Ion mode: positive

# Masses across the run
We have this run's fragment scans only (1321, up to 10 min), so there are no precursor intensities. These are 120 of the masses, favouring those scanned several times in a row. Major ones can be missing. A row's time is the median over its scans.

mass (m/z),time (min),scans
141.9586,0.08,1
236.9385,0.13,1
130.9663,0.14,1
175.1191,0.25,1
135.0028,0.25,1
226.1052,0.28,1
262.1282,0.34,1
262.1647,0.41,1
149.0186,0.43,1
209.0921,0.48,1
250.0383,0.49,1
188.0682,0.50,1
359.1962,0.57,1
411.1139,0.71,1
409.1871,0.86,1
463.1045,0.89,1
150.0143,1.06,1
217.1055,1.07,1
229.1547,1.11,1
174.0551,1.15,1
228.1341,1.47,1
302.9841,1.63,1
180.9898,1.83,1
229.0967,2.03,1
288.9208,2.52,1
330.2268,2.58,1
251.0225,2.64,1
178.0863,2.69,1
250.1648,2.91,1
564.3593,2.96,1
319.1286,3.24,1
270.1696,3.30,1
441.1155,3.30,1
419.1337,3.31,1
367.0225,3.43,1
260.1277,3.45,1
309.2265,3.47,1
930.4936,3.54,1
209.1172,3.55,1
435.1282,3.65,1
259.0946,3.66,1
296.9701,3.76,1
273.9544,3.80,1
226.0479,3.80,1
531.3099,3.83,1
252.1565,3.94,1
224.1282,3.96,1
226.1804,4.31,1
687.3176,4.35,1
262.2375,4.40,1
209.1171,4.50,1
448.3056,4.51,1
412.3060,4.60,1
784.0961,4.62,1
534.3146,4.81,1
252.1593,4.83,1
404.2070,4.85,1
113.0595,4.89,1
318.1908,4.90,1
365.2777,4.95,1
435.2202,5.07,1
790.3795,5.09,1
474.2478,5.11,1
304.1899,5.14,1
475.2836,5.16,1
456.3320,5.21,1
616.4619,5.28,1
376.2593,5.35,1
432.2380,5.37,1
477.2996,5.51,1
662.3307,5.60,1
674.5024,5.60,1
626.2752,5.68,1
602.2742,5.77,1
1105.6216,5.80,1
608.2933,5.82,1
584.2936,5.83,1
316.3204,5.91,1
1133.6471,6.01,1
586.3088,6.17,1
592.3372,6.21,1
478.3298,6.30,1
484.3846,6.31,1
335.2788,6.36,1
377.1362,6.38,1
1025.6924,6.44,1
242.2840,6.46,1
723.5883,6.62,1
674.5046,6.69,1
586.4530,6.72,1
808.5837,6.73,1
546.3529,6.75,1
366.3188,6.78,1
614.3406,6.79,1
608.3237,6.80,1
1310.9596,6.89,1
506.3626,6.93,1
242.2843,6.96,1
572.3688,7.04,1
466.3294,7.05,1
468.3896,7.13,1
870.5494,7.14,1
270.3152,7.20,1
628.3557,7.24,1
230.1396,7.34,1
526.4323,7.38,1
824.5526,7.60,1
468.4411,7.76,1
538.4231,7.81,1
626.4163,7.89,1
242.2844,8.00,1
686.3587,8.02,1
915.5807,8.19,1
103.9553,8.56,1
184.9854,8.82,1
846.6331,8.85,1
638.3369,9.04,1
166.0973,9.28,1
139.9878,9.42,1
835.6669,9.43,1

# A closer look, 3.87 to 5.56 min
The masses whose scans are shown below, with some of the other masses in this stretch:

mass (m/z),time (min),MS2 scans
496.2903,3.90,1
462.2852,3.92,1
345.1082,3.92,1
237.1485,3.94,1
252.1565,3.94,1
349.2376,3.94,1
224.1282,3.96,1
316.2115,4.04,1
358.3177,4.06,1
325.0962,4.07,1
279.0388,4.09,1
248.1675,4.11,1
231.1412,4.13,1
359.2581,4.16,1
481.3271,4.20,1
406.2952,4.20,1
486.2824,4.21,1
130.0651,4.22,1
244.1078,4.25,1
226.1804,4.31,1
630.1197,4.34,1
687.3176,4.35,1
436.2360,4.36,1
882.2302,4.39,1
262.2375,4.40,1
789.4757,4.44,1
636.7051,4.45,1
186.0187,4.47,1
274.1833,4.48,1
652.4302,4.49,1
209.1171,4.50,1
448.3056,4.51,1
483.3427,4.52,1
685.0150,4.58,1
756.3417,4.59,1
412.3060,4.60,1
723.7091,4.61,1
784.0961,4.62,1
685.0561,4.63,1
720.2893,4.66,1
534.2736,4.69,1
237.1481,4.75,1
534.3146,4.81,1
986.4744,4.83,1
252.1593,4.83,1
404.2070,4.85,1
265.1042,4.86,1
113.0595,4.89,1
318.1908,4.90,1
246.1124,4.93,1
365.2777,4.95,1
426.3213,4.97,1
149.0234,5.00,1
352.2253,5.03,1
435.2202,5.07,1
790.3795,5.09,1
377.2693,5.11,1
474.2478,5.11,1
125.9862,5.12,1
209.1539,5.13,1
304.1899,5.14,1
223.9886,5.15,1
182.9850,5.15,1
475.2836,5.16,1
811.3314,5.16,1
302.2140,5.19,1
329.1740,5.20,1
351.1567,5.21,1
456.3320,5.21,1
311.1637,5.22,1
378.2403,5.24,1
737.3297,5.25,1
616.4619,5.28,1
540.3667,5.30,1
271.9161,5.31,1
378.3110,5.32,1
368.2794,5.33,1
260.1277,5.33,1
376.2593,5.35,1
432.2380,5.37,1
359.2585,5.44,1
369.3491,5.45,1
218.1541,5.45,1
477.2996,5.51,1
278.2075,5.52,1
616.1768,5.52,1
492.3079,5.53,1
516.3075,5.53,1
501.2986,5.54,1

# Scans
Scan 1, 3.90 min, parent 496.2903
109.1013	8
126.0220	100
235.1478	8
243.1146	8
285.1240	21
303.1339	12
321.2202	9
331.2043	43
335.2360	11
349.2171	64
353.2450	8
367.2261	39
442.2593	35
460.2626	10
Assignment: Tentative composition C26H42NO8+. This ion alone may not settle the call.

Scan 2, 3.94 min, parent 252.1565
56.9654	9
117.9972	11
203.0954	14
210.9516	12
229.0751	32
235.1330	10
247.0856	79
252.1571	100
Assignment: Ion formula C12H23NNaO3+; adduct and structure open. This ion alone may not settle the call. Much of the strong signal is not assigned to this ion.

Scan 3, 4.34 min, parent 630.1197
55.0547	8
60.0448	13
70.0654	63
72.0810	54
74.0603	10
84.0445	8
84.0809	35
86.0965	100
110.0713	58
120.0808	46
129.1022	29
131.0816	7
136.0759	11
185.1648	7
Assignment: By mass alone: 136.0759 C8H10NO+, 131.0816 C5H11N2O2+, 129.1022 C6H13N2O+, 120.0808 C8H10N+, 110.0713 C5H8N3+, 86.0965 C5H12N+, 84.0809 C5H10N+, 84.0445 C4H6NO+, 74.0603 C3H8NO+, 72.0810 C4H10N+, 70.0654 C4H8N+, 60.0448 C2H6NO+, 55.0547 C4H7+. Possible markers: 120.0808 (phenylalanine immonium), 110.0713 (histidine immonium), 86.0965 (leucine or isoleucine immonium).

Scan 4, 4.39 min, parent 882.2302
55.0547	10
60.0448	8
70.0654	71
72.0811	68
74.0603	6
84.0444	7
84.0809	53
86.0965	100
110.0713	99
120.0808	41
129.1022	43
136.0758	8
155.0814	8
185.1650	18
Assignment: By mass alone: 155.0814 C7H11N2O2+, 136.0758 C8H10NO+, 129.1022 C6H13N2O+, 120.0808 C8H10N+, 110.0713 C5H8N3+, 86.0965 C5H12N+, 84.0809 C5H10N+, 84.0444 C4H6NO+, 74.0603 C3H8NO+, 72.0811 C4H10N+, 70.0654 C4H8N+, 60.0448 C2H6NO+, 55.0547 C4H7+. Possible markers: 120.0808 (phenylalanine immonium), 110.0713 (histidine immonium), 86.0965 (leucine or isoleucine immonium).

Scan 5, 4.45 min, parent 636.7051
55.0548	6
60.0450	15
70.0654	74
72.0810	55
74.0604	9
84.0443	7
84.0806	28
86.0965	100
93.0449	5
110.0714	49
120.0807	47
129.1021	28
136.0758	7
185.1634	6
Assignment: By mass alone: 136.0758 C8H10NO+, 129.1021 C6H13N2O+, 120.0807 C8H10N+, 110.0714 C5H8N3+, 93.0449 C5H5N2+, 86.0965 C5H12N+, 84.0806 C5H10N+, 84.0443 C4H6NO+, 74.0604 C3H8NO+, 72.0810 C4H10N+, 70.0654 C4H8N+, 60.0450 C2H6NO+, 55.0548 C4H7+. Possible markers: 120.0807 (phenylalanine immonium), 110.0714 (histidine immonium), 86.0965 (leucine or isoleucine immonium).

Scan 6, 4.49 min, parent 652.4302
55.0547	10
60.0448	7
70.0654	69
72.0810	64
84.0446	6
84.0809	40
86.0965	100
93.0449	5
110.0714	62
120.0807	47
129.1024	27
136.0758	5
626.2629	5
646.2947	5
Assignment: By mass alone: 136.0758 C8H10NO+, 129.1024 C6H13N2O+, 120.0807 C8H10N+, 110.0714 C5H8N3+, 93.0449 C5H5N2+, 86.0965 C5H12N+, 84.0809 C5H10N+, 84.0446 C4H6NO+, 72.0810 C4H10N+, 70.0654 C4H8N+, 60.0448 C2H6NO+, 55.0547 C4H7+. Possible markers: 120.0807 (phenylalanine immonium), 110.0714 (histidine immonium), 86.0965 (leucine or isoleucine immonium).

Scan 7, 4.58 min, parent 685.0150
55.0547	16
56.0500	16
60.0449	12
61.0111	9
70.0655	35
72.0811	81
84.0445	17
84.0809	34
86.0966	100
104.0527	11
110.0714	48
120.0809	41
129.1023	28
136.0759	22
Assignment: By mass alone: 136.0759 C8H10NO+, 129.1023 C6H13N2O+, 120.0809 C8H10N+, 110.0714 C5H8N3+, 86.0966 C5H12N+, 84.0809 C5H10N+, 84.0445 C4H6NO+, 72.0811 C4H10N+, 70.0655 C4H8N+, 60.0449 C2H6NO+, 56.0500 C3H6N+, 55.0547 C4H7+. Possible markers: 136.0759 (tyrosine immonium), 120.0809 (phenylalanine immonium), 110.0714 (histidine immonium).

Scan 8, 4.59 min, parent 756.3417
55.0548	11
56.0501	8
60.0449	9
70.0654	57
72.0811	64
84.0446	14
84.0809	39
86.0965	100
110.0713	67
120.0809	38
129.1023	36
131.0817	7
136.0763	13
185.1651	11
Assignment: By mass alone: 136.0763 C8H10NO+, 131.0817 C5H11N2O2+, 129.1023 C6H13N2O+, 120.0809 C8H10N+, 110.0713 C5H8N3+, 86.0965 C5H12N+, 84.0809 C5H10N+, 84.0446 C4H6NO+, 72.0811 C4H10N+, 70.0654 C4H8N+, 60.0449 C2H6NO+, 56.0501 C3H6N+, 55.0548 C4H7+. Possible markers: 120.0809 (phenylalanine immonium), 110.0713 (histidine immonium), 86.0965 (leucine or isoleucine immonium).

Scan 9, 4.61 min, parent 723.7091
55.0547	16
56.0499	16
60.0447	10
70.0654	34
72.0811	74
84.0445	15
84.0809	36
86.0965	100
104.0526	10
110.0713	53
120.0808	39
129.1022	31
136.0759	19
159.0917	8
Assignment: By mass alone: 159.0917 C10H11N2+, 136.0759 C8H10NO+, 129.1022 C6H13N2O+, 120.0808 C8H10N+, 110.0713 C5H8N3+, 86.0965 C5H12N+, 84.0809 C5H10N+, 84.0445 C4H6NO+, 72.0811 C4H10N+, 70.0654 C4H8N+, 60.0447 C2H6NO+, 56.0499 C3H6N+, 55.0547 C4H7+. Possible markers: 136.0759 (tyrosine immonium), 120.0808 (phenylalanine immonium), 110.0713 (histidine immonium).

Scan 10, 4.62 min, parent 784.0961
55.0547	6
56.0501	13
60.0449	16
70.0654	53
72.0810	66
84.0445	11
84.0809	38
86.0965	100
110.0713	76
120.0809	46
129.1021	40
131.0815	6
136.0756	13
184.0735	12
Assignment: By mass alone: 136.0756 C8H10NO+, 131.0815 C5H11N2O2+, 129.1021 C6H13N2O+, 120.0809 C8H10N+, 110.0713 C5H8N3+, 86.0965 C5H12N+, 84.0809 C5H10N+, 84.0445 C4H6NO+, 72.0810 C4H10N+, 70.0654 C4H8N+, 60.0449 C2H6NO+, 56.0501 C3H6N+, 55.0547 C4H7+. Possible markers: 120.0809 (phenylalanine immonium), 110.0713 (histidine immonium), 84.0809 (lysine or pipecolate immonium).

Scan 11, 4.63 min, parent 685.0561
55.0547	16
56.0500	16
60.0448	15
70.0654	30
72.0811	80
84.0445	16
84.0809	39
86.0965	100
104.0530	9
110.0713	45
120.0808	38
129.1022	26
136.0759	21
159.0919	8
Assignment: By mass alone: 159.0919 C10H11N2+, 136.0759 C8H10NO+, 129.1022 C6H13N2O+, 120.0808 C8H10N+, 110.0713 C5H8N3+, 86.0965 C5H12N+, 84.0809 C5H10N+, 84.0445 C4H6NO+, 72.0811 C4H10N+, 70.0654 C4H8N+, 60.0448 C2H6NO+, 56.0500 C3H6N+, 55.0547 C4H7+. Possible markers: 136.0759 (tyrosine immonium), 120.0808 (phenylalanine immonium), 110.0713 (histidine immonium).

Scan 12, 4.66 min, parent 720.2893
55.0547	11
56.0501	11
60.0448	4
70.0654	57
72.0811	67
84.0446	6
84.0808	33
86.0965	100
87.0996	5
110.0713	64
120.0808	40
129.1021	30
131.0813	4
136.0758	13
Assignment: By mass alone: 136.0758 C8H10NO+, 129.1021 C6H13N2O+, 120.0808 C8H10N+, 110.0713 C5H8N3+, 86.0965 C5H12N+, 84.0808 C5H10N+, 84.0446 C4H6NO+, 72.0811 C4H10N+, 70.0654 C4H8N+, 56.0501 C3H6N+, 55.0547 C4H7+. Possible markers: 120.0808 (phenylalanine immonium), 110.0713 (histidine immonium), 86.0965 (leucine or isoleucine immonium).

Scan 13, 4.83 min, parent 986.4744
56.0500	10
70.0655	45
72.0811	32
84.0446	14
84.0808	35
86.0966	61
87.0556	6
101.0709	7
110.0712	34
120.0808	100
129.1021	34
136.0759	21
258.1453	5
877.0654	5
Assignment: By mass alone: 136.0759 C8H10NO+, 129.1021 C6H13N2O+, 120.0808 C8H10N+, 110.0712 C5H8N3+, 101.0709 C4H9N2O+, 87.0556 C3H7N2O+, 86.0966 C5H12N+, 84.0808 C5H10N+, 84.0446 C4H6NO+, 72.0811 C4H10N+, 70.0655 C4H8N+, 56.0500 C3H6N+. Possible markers: 136.0759 (tyrosine immonium), 120.0808 (phenylalanine immonium), 110.0712 (histidine immonium).

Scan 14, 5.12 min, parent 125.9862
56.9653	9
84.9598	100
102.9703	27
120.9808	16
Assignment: Reads as calcium adduct ion (CaC3H4NO2+). Confidence 0.65.

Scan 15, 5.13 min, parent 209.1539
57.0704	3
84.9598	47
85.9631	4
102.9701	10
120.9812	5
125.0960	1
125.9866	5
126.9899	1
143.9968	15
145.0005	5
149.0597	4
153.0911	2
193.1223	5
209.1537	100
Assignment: Tentative composition C13H21O2+. This ion alone may not settle the call.

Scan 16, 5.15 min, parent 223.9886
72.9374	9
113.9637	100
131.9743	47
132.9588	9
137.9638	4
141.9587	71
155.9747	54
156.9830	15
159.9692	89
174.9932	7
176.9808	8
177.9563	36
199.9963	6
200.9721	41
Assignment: Likely inorganic or metal-containing ion. Confidence 0.80.

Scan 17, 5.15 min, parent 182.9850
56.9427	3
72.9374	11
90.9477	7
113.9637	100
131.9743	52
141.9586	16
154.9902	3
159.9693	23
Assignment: Likely inorganic or metal-containing ion. Confidence 0.80.

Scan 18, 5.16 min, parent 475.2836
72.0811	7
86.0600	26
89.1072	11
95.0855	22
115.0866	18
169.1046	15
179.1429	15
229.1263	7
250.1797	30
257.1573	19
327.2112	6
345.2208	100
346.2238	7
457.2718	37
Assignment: C23H43N2O6S+; most likely C23H42N2O6S as [M+H]+. No structure assigned. Confidence 0.85.
Peak formulas, by exact mass: 72.0811: C4H10N+; 86.0600: C4H8NO+; 89.1072: C4H13N2+; 95.0855: C7H11+; 115.0866: C5H11N2O+; 169.1046: C10H17S+; 179.1429: C12H19O+; 229.1263: C12H21O2S+; 250.1797: C15H24NO2+; 257.1573: C14H25O2S+; 327.2112: C17H31N2O2S+; 345.2208: C17H33N2O3S+; 457.2718: C23H41N2O5S+ (H2O lost)

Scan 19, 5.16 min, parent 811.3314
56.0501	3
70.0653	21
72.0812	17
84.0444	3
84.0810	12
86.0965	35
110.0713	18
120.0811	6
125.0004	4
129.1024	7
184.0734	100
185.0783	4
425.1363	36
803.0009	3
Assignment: By mass alone: 129.1024 C6H13N2O+, 120.0811 C8H10N+, 110.0713 C5H8N3+, 86.0965 C5H12N+, 84.0810 C5H10N+, 72.0812 C4H10N+, 70.0653 C4H8N+. Possible markers: 110.0713 (histidine immonium), 70.0653 (proline immonium).

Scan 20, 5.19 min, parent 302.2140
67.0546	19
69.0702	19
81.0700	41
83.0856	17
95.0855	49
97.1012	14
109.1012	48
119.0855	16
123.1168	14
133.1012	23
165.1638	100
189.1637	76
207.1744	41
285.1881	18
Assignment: Tentative composition C16H32NO2S+. Confidence 0.81.
Peak formulas, by exact mass: 67.0546: C5H7+; 69.0702: C5H9+; 81.0700: C6H9+; 83.0856: C6H11+; 95.0855: C7H11+; 97.1012: C7H13+; 109.1012: C8H13+; 119.0855: C9H11+; 123.1168: C9H15+; 133.1012: C10H13+; 165.1638: C12H21+; 189.1637: C14H21+; 207.1744: C14H23O+; 285.1881: C16H29O2S+ (NH3 lost)

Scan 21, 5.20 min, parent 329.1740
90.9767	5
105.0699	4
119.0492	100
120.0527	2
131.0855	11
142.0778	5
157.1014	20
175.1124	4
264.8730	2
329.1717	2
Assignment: Tentative composition C20H25O4+. Confidence 0.76.
Peak formulas, by exact mass: 105.0699: C8H9+; 119.0492: C8H7O+; 131.0855: C10H11+; 157.1014: C12H13+; 175.1124: C12H15O+; 329.1717: precursor

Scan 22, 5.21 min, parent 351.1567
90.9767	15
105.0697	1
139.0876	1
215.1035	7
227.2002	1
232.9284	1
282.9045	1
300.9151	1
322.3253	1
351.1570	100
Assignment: Tentative composition C20H24NaO4+. This scan alone may not settle the call.

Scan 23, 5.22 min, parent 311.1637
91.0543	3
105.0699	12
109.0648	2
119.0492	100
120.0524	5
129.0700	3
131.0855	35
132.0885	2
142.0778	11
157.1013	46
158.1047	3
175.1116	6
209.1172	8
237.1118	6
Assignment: Tentative composition C20H23O3+. This scan alone may not settle the call. Confidence 0.80.
Peak formulas, by exact mass: 105.0699: C8H9+; 119.0492: C8H7O+; 131.0855: C10H11+; 142.0778: C11H10+•; 157.1013: C12H13+; 175.1116: C12H15O+; 209.1172: C12H17O3+

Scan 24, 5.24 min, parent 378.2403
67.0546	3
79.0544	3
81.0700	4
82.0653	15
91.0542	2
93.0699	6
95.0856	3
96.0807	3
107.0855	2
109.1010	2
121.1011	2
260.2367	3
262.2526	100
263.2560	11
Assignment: Ion formula C18H37NO5P+; adduct and structure open.

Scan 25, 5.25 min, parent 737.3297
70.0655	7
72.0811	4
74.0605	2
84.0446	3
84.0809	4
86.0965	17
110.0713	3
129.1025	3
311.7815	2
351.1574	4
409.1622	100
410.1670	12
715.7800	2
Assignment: By mass alone: 86.0965 C5H12N+, 70.0655 C4H8N+. Possible markers: 86.0965 (leucine or isoleucine immonium).

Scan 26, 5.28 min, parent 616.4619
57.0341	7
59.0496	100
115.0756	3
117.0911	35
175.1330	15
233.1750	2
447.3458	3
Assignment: [M+NH4]+ of C30H62O11; best candidate, uncertain: PPG (10), CC(O)COC(C)COC(C)COC(C)COC(C)COC(C)COC(C)COC(C)COC(C)COC(C)CO. Confidence 0.68.
Ranked candidates for C30H62O11 [M+NH4]+: PPG (10), CC(O)COC(C)COC(C)COC(C)COC(C)COC(C)COC(C)COC(C)COC(C)COC(C)CO (0.68); CC(O)COC(C)COC(C)COC(C)COC(C)COCC(C)OCC(C)OCC(C)OCC(C)OCC(C)O (0.06); other (0.26)
Peak formulas, by exact mass: 57.0341: C3H5O+; 59.0496: C3H7O+; 117.0911: C6H13O2+; 175.1330: C9H19O3+

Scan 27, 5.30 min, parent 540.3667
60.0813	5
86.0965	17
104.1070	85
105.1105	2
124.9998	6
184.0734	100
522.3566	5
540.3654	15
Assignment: C26H55NO8P+; most likely C26H54NO8P as [M+H]+. No structure assigned. Confidence 0.94. Class: Glycerophospholipids.
Peak formulas, by exact mass: 60.0813: C3H10N+; 86.0965: C5H12N+; 104.1070: C5H14NO+; 124.9998: C2H6O4P+; 184.0734: C5H15NO4P+; 522.3566: C26H53NO7P+ (H2O lost); 540.3654: precursor

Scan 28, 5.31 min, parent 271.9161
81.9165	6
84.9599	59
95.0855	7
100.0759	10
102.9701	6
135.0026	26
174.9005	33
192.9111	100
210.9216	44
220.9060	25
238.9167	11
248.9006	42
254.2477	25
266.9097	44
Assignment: Likely inorganic or metal-containing ion. Confidence 0.80.

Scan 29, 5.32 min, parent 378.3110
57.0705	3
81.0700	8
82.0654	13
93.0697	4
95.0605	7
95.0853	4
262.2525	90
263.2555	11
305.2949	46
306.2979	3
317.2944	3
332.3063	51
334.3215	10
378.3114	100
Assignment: C22H40N3O2+; most likely C22H39N3O2 as [M+H]+. No structure assigned. This scan alone may not settle the call. Confidence 0.73.
Peak formulas, by exact mass: 81.0700: C6H9+; 82.0654: C5H8N+; 95.0605: C5H7N2+; 95.0853: C7H11+; 262.2525: C18H32N+; 305.2949: C20H37N2+ (C2H3NO2 lost); 332.3063: C21H38N3+ (CH2O2 lost); 334.3215: C21H40N3+ (CO2 lost); 378.3114: precursor

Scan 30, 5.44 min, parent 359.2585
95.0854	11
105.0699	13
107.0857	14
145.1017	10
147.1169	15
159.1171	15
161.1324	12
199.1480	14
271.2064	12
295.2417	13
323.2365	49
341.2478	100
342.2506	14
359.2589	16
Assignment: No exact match. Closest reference: Digitoxigenin, CC12CCC(O)CC1CCC1C2CCC2(C)C(C3=CC(=O)OC3)CCC12O ([M+H]+ 375.2530), shifted by -15.9949 (-O). Formula C23H34O3, [M+H]+. Reads as one oxygen fewer (a deoxy form). The link is tentative.
Peak formulas, by exact mass: 95.0854: C7H11+; 105.0699: C8H9+; 107.0857: C8H11+; 145.1017: C11H13+; 147.1169: C11H15+; 159.1171: C12H15+; 161.1324: C12H17+; 199.1480: C15H19+; 323.2365: C23H31O+ (2 H2O lost); 341.2478: C23H33O2+ (H2O lost); 359.2589: precursor

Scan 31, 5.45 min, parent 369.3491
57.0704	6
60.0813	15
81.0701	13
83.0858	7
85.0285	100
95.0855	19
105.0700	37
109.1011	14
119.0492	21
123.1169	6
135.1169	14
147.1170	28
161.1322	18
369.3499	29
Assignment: By mass alone: 161.1322 C12H17+, 147.1170 C11H15+, 135.1169 C10H15+, 123.1169 C9H15+, 109.1011 C8H13+, 105.0700 C8H9+, 95.0855 C7H11+, 85.0285 C4H5O2+, 83.0858 C6H11+, 81.0701 C6H9+, 60.0813 C3H10N+, 57.0704 C4H9+. Possible markers: 85.0285 (the acylcarnitine marker).

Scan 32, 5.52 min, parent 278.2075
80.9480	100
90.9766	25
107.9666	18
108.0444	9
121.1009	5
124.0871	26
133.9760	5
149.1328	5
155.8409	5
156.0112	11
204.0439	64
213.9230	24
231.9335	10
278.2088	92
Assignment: No annotation.

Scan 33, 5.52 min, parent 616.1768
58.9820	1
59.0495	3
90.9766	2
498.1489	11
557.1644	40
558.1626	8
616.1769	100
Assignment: The ion is best explained as C30H27FN7O5S+.
Peak formulas, by exact mass: 59.0495: C3H7O+; 558.1626: C29H25FN5O4S+ (CH2N2O lost); 616.1769: precursor

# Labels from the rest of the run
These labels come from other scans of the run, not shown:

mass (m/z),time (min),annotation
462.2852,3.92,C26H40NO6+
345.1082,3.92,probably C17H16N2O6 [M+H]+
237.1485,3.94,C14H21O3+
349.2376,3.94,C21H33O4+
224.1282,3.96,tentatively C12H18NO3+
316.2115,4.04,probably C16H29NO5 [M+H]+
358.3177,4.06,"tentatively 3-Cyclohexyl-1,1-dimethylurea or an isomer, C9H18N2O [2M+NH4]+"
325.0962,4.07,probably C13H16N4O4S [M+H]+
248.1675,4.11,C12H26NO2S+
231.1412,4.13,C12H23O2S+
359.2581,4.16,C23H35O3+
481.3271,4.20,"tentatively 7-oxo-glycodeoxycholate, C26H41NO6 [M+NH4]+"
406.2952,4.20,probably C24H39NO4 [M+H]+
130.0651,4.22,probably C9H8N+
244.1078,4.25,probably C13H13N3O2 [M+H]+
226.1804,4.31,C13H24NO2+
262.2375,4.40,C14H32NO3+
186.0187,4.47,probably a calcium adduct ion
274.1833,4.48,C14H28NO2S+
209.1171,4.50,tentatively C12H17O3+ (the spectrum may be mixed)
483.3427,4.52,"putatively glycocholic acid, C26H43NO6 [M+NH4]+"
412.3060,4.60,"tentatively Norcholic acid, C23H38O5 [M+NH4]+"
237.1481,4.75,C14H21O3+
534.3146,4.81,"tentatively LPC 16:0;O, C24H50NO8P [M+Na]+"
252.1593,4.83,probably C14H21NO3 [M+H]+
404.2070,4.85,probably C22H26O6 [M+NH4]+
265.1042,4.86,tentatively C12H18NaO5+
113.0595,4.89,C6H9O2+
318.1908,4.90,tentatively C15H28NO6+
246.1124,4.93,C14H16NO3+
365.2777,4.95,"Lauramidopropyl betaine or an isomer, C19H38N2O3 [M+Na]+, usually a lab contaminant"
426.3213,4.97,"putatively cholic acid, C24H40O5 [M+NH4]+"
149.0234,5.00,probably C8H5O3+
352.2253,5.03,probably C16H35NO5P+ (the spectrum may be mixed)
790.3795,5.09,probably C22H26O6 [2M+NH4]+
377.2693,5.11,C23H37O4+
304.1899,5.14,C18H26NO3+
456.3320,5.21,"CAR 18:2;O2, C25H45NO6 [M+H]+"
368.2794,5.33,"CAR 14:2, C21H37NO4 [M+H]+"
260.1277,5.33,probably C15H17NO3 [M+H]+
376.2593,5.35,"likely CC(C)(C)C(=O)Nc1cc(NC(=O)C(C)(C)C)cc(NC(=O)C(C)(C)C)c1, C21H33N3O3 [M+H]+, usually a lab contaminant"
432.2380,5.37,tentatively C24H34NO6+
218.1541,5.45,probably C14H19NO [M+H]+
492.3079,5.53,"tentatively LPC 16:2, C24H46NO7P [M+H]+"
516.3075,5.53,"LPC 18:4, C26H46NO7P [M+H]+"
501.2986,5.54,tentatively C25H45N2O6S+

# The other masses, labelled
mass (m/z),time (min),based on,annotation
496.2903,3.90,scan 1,tentatively C26H42NO8+
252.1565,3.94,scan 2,probably C12H23NNaO3+ (the spectrum may be mixed)
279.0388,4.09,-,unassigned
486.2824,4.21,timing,probably [M+Na]+ of the molecule that gives 481.3271 (tentatively 7-oxo-glycodeoxycholate)
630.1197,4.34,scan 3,unassigned
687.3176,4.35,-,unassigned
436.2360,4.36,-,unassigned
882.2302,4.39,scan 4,unassigned
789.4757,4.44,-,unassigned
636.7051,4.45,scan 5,unassigned
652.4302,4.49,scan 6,unassigned
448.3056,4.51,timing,probably [M+H-H2O]+ of the molecule that gives 483.3427 (putatively glycocholic acid)
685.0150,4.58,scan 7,unassigned
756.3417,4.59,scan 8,unassigned
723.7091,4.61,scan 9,unassigned
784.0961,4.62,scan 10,unassigned
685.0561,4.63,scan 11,unassigned
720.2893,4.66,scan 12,unassigned
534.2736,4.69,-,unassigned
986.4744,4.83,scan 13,unassigned
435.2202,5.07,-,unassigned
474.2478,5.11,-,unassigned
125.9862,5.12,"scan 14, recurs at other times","probably a calcium adduct ion (perhaps background, or a peak's tail)"
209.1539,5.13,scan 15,tentatively C13H21O2+
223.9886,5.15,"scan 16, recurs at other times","probably an inorganic or metal-containing ion (perhaps background, or a peak's tail)"
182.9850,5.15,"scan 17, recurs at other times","probably an inorganic or metal-containing ion (perhaps background, or a peak's tail)"
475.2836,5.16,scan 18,probably C23H42N2O6S [M+H]+
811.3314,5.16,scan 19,unassigned
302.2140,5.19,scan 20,tentatively C16H32NO2S+
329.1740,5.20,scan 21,tentatively C20H25O4+
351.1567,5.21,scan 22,tentatively C20H24NaO4+
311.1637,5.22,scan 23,tentatively C20H23O3+
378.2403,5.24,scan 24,probably C18H37NO5P+
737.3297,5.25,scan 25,unassigned
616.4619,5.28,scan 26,"tentatively PPG (10), C30H62O11 [M+NH4]+, usually a lab contaminant"
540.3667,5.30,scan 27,probably C26H54NO8P [M+H]+
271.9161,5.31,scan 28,probably an inorganic or metal-containing ion
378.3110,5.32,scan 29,probably C22H39N3O2 [M+H]+
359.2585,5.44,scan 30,probably C23H34O3 [M+H]+
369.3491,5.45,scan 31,unassigned
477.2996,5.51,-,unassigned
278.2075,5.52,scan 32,unassigned
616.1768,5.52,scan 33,C30H27FN7O5S+

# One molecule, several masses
- At 4.20 min, 2 masses probably come from one molecule, tentatively 7-oxo-glycodeoxycholate (C26H41NO6): 481.3271 [M+NH4]+ and 486.2824 [M+Na]+.
- At 4.52 min, 2 masses probably come from one molecule, putatively glycocholic acid (C26H43NO6): 483.3427 [M+NH4]+ and 448.3056 [M+H-H2O]+.